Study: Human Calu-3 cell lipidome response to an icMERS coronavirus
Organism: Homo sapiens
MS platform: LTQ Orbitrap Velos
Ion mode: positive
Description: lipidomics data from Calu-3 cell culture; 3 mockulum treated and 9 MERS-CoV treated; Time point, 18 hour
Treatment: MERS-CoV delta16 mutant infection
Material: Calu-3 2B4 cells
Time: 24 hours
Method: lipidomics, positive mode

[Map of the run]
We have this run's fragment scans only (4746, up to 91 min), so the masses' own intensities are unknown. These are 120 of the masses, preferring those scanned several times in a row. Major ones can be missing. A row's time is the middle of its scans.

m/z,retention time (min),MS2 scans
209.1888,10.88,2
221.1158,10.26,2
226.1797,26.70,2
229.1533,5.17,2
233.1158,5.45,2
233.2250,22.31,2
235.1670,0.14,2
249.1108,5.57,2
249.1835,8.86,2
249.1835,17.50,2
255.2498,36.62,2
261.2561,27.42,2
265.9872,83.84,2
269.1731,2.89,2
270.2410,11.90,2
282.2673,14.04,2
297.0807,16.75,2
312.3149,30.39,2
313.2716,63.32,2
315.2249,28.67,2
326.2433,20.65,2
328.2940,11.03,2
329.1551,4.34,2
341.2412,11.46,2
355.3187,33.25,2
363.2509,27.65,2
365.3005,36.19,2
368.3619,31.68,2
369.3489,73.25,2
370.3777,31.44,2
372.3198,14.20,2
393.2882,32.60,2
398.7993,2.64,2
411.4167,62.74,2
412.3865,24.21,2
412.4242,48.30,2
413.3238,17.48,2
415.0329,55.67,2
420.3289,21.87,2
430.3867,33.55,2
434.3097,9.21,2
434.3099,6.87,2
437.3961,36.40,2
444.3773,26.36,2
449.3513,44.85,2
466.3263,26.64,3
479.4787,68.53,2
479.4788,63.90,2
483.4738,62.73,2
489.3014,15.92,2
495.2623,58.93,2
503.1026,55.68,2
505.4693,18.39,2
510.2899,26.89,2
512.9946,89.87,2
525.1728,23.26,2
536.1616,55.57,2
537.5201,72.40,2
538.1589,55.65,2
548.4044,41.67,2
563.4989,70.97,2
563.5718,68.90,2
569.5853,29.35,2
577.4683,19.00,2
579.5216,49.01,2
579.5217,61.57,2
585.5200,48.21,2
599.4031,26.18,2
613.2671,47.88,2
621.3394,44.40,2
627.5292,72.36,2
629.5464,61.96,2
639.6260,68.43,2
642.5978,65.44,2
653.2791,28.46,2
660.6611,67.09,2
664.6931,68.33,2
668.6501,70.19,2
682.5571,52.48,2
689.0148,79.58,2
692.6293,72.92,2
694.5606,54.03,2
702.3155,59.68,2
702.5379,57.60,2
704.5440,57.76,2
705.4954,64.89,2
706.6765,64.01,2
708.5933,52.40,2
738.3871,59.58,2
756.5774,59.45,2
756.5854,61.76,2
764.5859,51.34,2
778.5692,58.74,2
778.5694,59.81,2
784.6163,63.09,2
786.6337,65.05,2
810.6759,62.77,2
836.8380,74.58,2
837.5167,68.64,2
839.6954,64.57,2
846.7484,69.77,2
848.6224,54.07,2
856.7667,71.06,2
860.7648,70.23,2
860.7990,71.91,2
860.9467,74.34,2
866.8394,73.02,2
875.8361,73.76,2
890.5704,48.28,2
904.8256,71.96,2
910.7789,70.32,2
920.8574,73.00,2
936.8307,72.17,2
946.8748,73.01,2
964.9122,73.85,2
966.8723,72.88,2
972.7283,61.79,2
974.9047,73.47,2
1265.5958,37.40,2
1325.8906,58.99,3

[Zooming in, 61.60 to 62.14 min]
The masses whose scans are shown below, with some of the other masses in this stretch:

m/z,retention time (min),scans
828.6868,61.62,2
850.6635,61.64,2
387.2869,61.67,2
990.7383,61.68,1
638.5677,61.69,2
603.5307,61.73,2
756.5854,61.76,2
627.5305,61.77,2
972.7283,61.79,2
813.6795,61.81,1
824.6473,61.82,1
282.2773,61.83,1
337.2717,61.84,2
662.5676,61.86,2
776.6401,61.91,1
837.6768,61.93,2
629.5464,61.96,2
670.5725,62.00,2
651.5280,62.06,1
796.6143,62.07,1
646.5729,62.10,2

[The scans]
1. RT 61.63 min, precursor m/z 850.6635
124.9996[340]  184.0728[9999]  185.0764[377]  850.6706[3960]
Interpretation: Ion C50H93NO7P+, likely [M+H]+ of C50H92NO7P; structure open.
Annotated peaks:
  184.0728 C5H15NO4P+
  850.6706 precursor

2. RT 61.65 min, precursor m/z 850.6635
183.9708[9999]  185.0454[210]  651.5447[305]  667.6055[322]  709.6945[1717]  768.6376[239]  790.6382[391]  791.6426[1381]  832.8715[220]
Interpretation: Ion formula probably C50H93NO7P+. A better scan would help confirm this.

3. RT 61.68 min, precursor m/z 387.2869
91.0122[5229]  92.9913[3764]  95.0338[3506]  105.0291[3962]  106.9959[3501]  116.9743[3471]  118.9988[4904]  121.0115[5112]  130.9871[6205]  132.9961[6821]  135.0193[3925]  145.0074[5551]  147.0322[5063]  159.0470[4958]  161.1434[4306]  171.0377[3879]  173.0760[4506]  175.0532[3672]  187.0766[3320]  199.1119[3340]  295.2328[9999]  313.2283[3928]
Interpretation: Ion formula probably C25H39O3+. Much of the strong signal is not assigned to this ion.

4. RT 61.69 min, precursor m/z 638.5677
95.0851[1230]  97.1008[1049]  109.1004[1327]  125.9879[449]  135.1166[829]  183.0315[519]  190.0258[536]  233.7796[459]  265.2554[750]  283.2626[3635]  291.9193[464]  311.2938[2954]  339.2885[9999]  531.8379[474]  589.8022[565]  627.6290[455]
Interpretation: Ion C39H76NO5+, likely [M+NH4]+ of C39H72O5; structure open. Likely class: Glycerolipids.
Annotated peaks:
  95.0851 C7H11+
  97.1008 C7H13+
  109.1004 C8H13+
  135.1166 C10H15+
  283.2626 C18H35O2+
  311.2938 C20H39O2+
  339.2885 C21H39O3+

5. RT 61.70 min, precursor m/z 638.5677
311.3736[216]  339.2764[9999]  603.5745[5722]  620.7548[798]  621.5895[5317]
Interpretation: Ion formula probably C39H76NO5+. A better scan would help confirm this. Much of the strong signal is not assigned to this ion.

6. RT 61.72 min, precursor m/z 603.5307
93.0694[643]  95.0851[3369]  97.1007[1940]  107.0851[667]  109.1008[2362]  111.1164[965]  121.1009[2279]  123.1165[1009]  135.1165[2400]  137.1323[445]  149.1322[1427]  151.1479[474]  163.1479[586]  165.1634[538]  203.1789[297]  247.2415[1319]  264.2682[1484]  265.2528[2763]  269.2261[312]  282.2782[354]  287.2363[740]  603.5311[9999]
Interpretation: Ion C39H71O4+, likely [M+H-H2O]+ of C39H72O5; structure open. Likely class: Glycerolipids.
Annotated peaks:
  93.0694 C7H9+
  95.0851 C7H11+
  97.1007 C7H13+
  107.0851 C8H11+
  109.1008 C8H13+
  111.1164 C8H15+
  121.1009 C9H13+
  123.1165 C9H15+
  135.1165 C10H15+
  137.1323 C10H17+
  149.1322 C11H17+
  151.1479 C11H19+
  163.1479 C12H19+
  165.1634 C12H21+
  203.1789 C15H23+
  247.2415 C18H31+
  265.2528 C18H33O+
  269.2261 C20H29+
  287.2363 C20H31O+
  603.5311 precursor

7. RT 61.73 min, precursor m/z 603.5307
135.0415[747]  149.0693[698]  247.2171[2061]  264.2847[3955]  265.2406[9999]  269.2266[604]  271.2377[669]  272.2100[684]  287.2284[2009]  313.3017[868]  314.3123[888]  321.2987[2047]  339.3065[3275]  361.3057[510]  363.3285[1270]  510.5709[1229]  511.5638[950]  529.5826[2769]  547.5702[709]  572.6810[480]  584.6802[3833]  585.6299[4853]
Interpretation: Ion formula probably C39H71O4+. Much of the strong signal is not assigned to this ion.

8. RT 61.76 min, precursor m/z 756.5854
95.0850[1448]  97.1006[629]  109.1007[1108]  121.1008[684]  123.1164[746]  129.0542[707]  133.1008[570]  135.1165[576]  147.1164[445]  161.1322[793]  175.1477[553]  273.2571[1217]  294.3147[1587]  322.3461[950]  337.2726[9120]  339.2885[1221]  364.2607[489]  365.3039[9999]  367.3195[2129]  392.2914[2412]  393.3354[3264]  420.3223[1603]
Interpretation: Ion formula C43H83NO7P+; adduct and structure open. Likely class: Glycerophospholipids.
Annotated peaks:
  95.0850 C7H11+
  97.1006 C7H13+
  109.1007 C8H13+
  121.1008 C9H13+
  123.1164 C9H15+
  129.0542 C6H9O3+
  133.1008 C10H13+
  135.1165 C10H15+
  147.1164 C11H15+
  161.1322 C12H17+
  175.1477 C13H19+
  273.2571 C20H33+
  294.3147 C20H40N+
  322.3461 C22H44N+
  337.2726 C21H37O3+
  339.2885 C21H39O3+
  364.2607 C18H39NO4P+
  365.3039 C23H41O3+
  367.3195 C23H43O3+
  392.2914 C20H43NO4P+
  393.3354 C25H45O3+
  420.3223 C22H47NO4P+

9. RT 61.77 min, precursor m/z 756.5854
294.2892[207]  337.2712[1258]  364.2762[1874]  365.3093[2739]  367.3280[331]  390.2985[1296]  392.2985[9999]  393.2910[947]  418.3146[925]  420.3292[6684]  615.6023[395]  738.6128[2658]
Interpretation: Ion formula C43H83NO7P+; adduct and structure open.

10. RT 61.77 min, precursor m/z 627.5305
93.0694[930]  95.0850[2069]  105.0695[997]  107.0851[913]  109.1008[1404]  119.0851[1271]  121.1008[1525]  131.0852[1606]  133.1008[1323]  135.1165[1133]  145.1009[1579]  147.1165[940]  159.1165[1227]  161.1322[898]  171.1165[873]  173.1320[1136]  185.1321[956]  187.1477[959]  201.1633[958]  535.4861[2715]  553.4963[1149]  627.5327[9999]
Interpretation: Ion formula probably C41H71O4+.
Annotated peaks:
  93.0694 C7H9+
  95.0850 C7H11+
  105.0695 C8H9+
  107.0851 C8H11+
  109.1008 C8H13+
  119.0851 C9H11+
  121.1008 C9H13+
  131.0852 C10H11+
  133.1008 C10H13+
  135.1165 C10H15+
  145.1009 C11H13+
  147.1165 C11H15+
  159.1165 C12H15+
  161.1322 C12H17+
  171.1165 C13H15+
  173.1320 C13H17+
  185.1321 C14H17+
  187.1477 C14H19+
  201.1633 C15H21+
  535.4861 C38H63O+ loss of C3H8O3
  553.4963 C38H65O2+ loss of C3H6O2
  627.5327 precursor

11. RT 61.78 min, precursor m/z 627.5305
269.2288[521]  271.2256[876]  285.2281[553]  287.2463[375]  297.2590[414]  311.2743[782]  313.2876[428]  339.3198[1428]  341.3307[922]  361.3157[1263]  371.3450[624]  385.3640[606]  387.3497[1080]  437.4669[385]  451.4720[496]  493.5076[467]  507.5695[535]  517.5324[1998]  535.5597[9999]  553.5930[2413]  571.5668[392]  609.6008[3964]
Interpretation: Ion formula probably C41H71O4+. A better scan would help confirm this. Much of the strong signal is not assigned to this ion.

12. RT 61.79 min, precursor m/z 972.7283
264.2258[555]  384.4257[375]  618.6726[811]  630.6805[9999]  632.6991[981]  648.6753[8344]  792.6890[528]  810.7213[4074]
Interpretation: Ion formula C54H102NO13+; adduct and structure open. A better scan would help confirm this.

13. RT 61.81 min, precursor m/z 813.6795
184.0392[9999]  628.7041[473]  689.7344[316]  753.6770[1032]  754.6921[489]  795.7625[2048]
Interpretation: Ion C47H94N2O6P+, likely [M+H]+ of C47H93N2O6P; structure open. Likely class: Sphingolipids.
Annotated peaks:
  184.0392 C11H6NO2+

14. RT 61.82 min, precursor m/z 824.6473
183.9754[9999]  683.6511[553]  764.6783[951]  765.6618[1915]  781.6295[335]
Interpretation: Ion formula probably C48H91NO7P+. A better scan would help confirm this.

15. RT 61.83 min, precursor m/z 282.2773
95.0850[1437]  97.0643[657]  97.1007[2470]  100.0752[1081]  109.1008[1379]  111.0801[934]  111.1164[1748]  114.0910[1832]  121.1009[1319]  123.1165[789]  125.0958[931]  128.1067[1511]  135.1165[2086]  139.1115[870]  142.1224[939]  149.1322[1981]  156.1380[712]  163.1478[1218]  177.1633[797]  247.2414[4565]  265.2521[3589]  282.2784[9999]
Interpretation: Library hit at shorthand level: FA 18:1 amide | C18H35NO | [M+H]+. Double-bond position and branching are not determined. (fatty acid amide).
Annotated peaks:
  95.0850 C7H11+ loss of C11H25NO
  97.0643 C6H9O+ loss of C12H27N
  97.1007 C7H13+ loss of C11H23NO
  100.0752 C5H10NO+ loss of C13H26
  109.1008 C8H13+ loss of C10H23NO
  111.0801 C7H11O+ loss of C11H25N
  111.1164 C8H15+ loss of C10H21NO
  114.0910 C6H12NO+ loss of C12H24
  121.1009 C9H13+
  123.1165 C9H15+ loss of C9H21NO
  125.0958 C8H13O+ loss of C10H23N
  128.1067 C7H14NO+ loss of C11H22
  135.1165 C10H15+
  139.1115 C9H15O+ loss of C9H21N
  142.1224 C8H16NO+ loss of C10H20
  149.1322 C11H17+
  156.1380 C9H18NO+ loss of C9H18
  247.2414 C18H31+ loss of H2O + NH3
  265.2521 C18H33O+ loss of NH3
  282.2784 precursor

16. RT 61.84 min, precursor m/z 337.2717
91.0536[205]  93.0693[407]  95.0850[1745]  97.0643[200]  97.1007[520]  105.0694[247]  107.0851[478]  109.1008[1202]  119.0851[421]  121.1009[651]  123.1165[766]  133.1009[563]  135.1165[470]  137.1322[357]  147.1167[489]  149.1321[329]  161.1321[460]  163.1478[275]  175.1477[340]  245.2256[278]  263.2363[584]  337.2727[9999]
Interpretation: Likely the lipid MG 18:2 (C21H38O4, [M+H-H2O]+).
Annotated peaks:
  91.0536 C7H7+
  93.0693 C7H9+
  95.0850 C7H11+
  97.0643 C6H9O+
  97.1007 C7H13+
  105.0694 C8H9+
  107.0851 C8H11+
  109.1008 C8H13+
  119.0851 C9H11+
  121.1009 C9H13+
  123.1165 C9H15+
  133.1009 C10H13+
  135.1165 C10H15+
  137.1322 C10H17+
  147.1167 C11H15+ loss of C10H22O3
  149.1321 C11H17+ loss of C10H20O3
  161.1321 C12H17+ loss of C9H20O3
  163.1478 C12H19+ loss of C9H18O3
  175.1477 C13H19+ loss of C8H18O3
  245.2256 C18H29+ loss of C3H8O3
  263.2363 C18H31O+ loss of C3H6O2
  337.2727 precursor

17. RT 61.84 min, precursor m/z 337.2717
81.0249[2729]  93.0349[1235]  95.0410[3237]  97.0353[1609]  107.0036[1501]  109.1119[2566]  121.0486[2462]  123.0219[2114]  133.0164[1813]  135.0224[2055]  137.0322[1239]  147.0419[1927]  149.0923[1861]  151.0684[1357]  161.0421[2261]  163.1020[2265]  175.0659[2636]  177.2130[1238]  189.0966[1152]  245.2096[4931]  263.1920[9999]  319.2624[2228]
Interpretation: Ion formula probably C21H37O3+. Much of the strong signal is not assigned to this ion.

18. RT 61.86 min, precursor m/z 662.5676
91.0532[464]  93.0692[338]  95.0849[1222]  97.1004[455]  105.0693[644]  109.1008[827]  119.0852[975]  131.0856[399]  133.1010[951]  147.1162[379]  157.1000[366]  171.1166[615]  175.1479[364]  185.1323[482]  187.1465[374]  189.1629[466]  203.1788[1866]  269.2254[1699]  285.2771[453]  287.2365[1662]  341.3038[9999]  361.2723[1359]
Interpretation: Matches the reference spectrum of DG 18:0_20:4: C41H72O5, ion [M+NH4]+. Chain lengths come from the fragments; sn-positions and double-bond positions are open. Class: diacylglycerol.
Annotated peaks:
  91.0532 C7H7+
  93.0692 C7H9+
  95.0849 C7H11+
  97.1004 C7H13+
  105.0693 C8H9+
  109.1008 C8H13+
  119.0852 C9H11+
  131.0856 C10H11+
  133.1010 C10H13+
  147.1162 C11H15+
  157.1000 C12H13+
  171.1166 C13H15+
  175.1479 C13H19+
  185.1323 C14H17+
  189.1629 C14H21+
  203.1788 C15H23+
  269.2254 C20H29+
  285.2771 C18H37O2+
  287.2365 C20H31O+
  341.3038 C21H41O3+
  361.2723 C23H37O3+

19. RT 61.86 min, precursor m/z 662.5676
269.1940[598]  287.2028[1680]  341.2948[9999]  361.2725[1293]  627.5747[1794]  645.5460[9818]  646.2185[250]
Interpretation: Ion formula C41H76NO5+; adduct and structure open. A better scan would help confirm this.

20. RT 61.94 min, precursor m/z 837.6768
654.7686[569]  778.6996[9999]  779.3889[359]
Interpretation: Ion formula C47H95N2NaO6P+; adduct and structure open. A better scan would help confirm this.

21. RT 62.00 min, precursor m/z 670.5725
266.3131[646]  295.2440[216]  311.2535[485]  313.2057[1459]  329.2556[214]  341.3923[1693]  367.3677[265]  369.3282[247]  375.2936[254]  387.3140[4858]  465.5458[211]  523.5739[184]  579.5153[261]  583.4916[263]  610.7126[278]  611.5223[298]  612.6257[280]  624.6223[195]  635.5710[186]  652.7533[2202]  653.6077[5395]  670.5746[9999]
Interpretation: Ion formula C43H76NO4+; adduct and structure open. Another ion of the same compound would help confirm this.

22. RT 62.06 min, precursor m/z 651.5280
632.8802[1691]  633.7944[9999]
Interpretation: Ion formula probably C41H72NaO4+. Another ion of the same compound would help confirm this.

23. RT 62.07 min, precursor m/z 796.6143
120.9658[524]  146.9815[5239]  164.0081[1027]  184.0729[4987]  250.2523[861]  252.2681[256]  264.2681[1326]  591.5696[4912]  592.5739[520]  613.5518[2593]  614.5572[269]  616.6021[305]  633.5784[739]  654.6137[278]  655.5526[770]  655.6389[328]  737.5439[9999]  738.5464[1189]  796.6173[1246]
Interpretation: Ion formula probably C44H88NNaO7P+. Likely class: Glycerophospholipids.
Annotated peaks:
  146.9815 C2H5NaO4P+
  164.0081 C2H8NNaO4P+
  250.2523 C17H32N+
  264.2681 C18H34N+
  737.5439 C41H79NaO7P+ loss of C3H9N
  796.6173 precursor

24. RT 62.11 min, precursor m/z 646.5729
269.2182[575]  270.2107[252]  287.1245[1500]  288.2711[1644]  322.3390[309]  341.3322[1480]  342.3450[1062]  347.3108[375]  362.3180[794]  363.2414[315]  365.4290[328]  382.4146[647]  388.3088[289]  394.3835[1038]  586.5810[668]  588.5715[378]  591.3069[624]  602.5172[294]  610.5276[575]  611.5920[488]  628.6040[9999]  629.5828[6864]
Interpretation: Ion formula probably C41H76NO4+.

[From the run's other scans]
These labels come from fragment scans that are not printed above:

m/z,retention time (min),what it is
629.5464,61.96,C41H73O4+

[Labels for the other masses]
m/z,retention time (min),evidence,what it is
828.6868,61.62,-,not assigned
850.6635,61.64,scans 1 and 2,probably C50H92NO7P [M+H]+
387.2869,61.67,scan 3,tentatively C25H39O3+ (the spectrum may be mixed)
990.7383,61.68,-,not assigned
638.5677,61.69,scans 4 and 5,probably C39H72O5 [M+NH4]+
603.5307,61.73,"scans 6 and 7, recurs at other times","probably C39H72O5 [M+H-H2O]+ (perhaps background, or a peak's tail)"
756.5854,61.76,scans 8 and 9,C43H83NO7P+
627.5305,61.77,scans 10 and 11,tentatively C41H71O4+
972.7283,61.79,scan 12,probably C54H102NO13+
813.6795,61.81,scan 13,probably C47H93N2O6P [M+H]+
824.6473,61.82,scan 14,tentatively C48H91NO7P+
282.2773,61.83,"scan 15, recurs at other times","putatively FA 18:1 amide, C18H35NO [M+H]+, usually a lab contaminant (perhaps background, or a peak's tail)"
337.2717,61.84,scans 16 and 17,"likely MG 18:2, C21H38O4 [M+H-H2O]+"
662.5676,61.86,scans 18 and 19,"putatively DG 18:0_20:4, C41H72O5 [M+NH4]+"
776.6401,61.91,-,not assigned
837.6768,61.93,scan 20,probably C47H95N2NaO6P+
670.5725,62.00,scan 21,probably C43H76NO4+
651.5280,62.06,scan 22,tentatively C41H72NaO4+
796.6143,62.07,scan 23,tentatively C44H88NNaO7P+
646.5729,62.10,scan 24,tentatively C41H76NO4+